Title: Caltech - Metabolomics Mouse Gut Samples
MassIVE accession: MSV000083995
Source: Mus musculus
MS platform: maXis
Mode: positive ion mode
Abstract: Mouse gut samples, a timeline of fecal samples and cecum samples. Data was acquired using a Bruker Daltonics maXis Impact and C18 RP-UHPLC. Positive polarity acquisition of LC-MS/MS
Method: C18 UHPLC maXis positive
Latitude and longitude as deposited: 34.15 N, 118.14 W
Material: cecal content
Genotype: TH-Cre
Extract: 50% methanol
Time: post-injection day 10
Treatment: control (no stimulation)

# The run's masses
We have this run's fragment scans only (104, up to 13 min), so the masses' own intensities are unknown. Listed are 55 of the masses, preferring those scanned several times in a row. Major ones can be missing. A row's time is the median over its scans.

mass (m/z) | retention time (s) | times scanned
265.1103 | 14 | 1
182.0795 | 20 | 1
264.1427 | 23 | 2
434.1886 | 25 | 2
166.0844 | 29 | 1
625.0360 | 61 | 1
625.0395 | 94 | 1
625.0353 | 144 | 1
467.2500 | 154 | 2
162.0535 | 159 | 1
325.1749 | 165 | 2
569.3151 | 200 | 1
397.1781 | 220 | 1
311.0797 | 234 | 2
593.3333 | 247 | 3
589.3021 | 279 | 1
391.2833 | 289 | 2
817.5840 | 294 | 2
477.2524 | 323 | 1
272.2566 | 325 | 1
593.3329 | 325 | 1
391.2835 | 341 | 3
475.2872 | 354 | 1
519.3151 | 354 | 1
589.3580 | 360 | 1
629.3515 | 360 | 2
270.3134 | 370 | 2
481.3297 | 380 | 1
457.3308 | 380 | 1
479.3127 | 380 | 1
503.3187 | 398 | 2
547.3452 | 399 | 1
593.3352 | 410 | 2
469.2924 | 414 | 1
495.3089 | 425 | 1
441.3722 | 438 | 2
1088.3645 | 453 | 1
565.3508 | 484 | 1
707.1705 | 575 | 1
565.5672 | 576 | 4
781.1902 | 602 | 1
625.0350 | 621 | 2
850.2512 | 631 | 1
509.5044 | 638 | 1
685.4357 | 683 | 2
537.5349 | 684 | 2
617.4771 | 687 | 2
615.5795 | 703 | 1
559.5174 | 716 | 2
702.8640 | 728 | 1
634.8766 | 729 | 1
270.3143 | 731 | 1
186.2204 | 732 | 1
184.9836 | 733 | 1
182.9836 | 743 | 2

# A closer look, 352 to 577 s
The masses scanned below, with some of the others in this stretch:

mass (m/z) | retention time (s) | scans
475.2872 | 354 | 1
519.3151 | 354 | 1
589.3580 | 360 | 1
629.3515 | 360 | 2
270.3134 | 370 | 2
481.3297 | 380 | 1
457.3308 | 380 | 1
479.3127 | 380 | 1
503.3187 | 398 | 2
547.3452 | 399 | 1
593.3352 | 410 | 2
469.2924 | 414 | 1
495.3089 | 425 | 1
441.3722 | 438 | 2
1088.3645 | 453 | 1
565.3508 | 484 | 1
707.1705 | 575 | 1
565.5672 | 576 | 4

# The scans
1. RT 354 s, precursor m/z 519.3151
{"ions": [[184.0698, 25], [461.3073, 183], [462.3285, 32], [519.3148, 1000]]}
Tentative composition C25H44N4NaO6+. A better scan would help confirm this. Estimated probability 0.82.
Peak assignments:
  184.0698: C7H10N3O3+
  519.3148: C25H44N4NaO6+ (precursor)

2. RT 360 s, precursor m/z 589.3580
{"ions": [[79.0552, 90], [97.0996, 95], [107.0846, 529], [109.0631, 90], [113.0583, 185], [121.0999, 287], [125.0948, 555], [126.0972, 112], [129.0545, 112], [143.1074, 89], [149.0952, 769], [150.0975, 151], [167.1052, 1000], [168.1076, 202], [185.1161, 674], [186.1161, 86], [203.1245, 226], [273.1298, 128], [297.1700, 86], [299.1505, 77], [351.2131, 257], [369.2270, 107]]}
Small ions: 121.0999 C9H13+, 107.0846 C8H11+, 97.0996 C7H13+.

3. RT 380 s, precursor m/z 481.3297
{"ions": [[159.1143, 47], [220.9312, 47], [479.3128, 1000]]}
Ion formula C29H46NaO4+; adduct and structure open. Another ion of the same compound would help confirm this.

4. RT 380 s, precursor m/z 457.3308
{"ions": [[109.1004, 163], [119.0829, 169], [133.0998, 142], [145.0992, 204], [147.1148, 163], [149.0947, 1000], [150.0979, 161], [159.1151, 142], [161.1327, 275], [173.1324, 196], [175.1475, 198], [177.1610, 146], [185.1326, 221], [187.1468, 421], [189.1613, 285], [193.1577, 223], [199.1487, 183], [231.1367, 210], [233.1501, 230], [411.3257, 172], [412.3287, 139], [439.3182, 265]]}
C29H45O4+; most likely C29H44O4 as [M+H]+. No structure assigned. Estimated probability 0.85.
Peak assignments:
  109.1004: C8H13+
  133.0998: C10H13+
  145.0992: C11H13+
  147.1148: C11H15+
  149.0947: C10H13O+
  159.1151: C12H15+
  175.1475: C13H19+
  177.1610: C13H21+
  187.1468: C14H19+
  189.1613: C14H21+
  193.1577: C13H21O+
  231.1367: C15H19O2+
  233.1501: C15H21O2+
  412.3287: C28H44O2+•
  439.3182: C29H43O3+ (loss of H2O)
Possible structures for C29H44O4 [M+H]+ (probability):
  30-Norhederagenin, C=C1CCC2(C(=O)O)CCC3(C)C(=CCC4C5(C)CCC(O)C(C)(CO)C5CCC43C)C2C1 (0.11)
  CC(C)=CCCC1=C2C(CC3(C)C2CC(O)C2C4(C)CCC(O)C(C)C4CCC23C)OC1=O (0.04)
  something else (0.85)

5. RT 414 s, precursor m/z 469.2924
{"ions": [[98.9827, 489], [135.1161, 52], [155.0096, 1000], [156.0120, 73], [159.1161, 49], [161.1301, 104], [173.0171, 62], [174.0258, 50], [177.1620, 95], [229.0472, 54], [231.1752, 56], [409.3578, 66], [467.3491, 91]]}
Tentatively the lipid LPG O-16:1 (C22H45O8P, [M+H]+). Estimated probability 0.67.
Peak assignments:
  98.9827: H4O4P+
  135.1161: C10H15+
  155.0096: C3H8O5P+
  159.1161: C12H15+
  161.1301: C12H17+
  177.1620: C13H21+

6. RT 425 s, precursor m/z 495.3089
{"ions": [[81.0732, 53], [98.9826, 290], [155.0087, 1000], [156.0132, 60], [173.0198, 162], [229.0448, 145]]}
C24H48O8P+; most likely C24H47O8P as [M+H]+. No structure assigned. Estimated probability 0.97.
Peak assignments:
  98.9826: H4O4P+
  155.0087: C3H8O5P+
  173.0198: C3H10O6P+
  229.0448: C6H14O7P+

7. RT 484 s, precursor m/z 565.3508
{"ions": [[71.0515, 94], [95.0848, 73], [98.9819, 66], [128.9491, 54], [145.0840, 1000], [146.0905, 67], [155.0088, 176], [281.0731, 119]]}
Tentative composition C28H54O9P+.
Peak assignments:
  95.0848: C7H11+
  145.0840: C7H13O3+
  155.0088: C3H8O5P+

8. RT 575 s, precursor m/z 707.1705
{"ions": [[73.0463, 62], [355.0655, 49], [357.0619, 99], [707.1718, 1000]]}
Reads as siloxane background ion. A better scan would help confirm this. Estimated probability 0.93.

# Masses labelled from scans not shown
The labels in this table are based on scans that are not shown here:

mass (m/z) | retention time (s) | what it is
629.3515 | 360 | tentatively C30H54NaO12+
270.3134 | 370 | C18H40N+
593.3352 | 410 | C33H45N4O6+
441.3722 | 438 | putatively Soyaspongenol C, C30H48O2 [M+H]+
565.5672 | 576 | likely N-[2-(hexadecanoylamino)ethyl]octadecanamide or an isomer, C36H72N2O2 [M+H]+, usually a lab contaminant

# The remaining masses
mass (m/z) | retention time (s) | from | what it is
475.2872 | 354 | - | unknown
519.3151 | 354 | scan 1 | tentatively C25H44N4NaO6+
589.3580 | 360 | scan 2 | unknown
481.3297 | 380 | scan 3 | probably C29H46NaO4+
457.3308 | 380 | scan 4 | probably C29H44O4 [M+H]+
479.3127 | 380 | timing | probably [M+Na]+ of the molecule that gives 457.3308 (C29H44O4)
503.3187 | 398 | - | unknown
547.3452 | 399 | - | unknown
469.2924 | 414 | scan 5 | tentatively LPG O-16:1, C22H45O8P [M+H]+
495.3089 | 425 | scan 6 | probably C24H47O8P [M+H]+
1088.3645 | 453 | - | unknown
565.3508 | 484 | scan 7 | tentatively C28H54O9P+
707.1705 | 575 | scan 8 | probably a siloxane background ion

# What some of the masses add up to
- At 380 s, 2 masses probably come from one molecule, C29H44O4: 457.3308 [M+H]+ and 479.3127 [M+Na]+.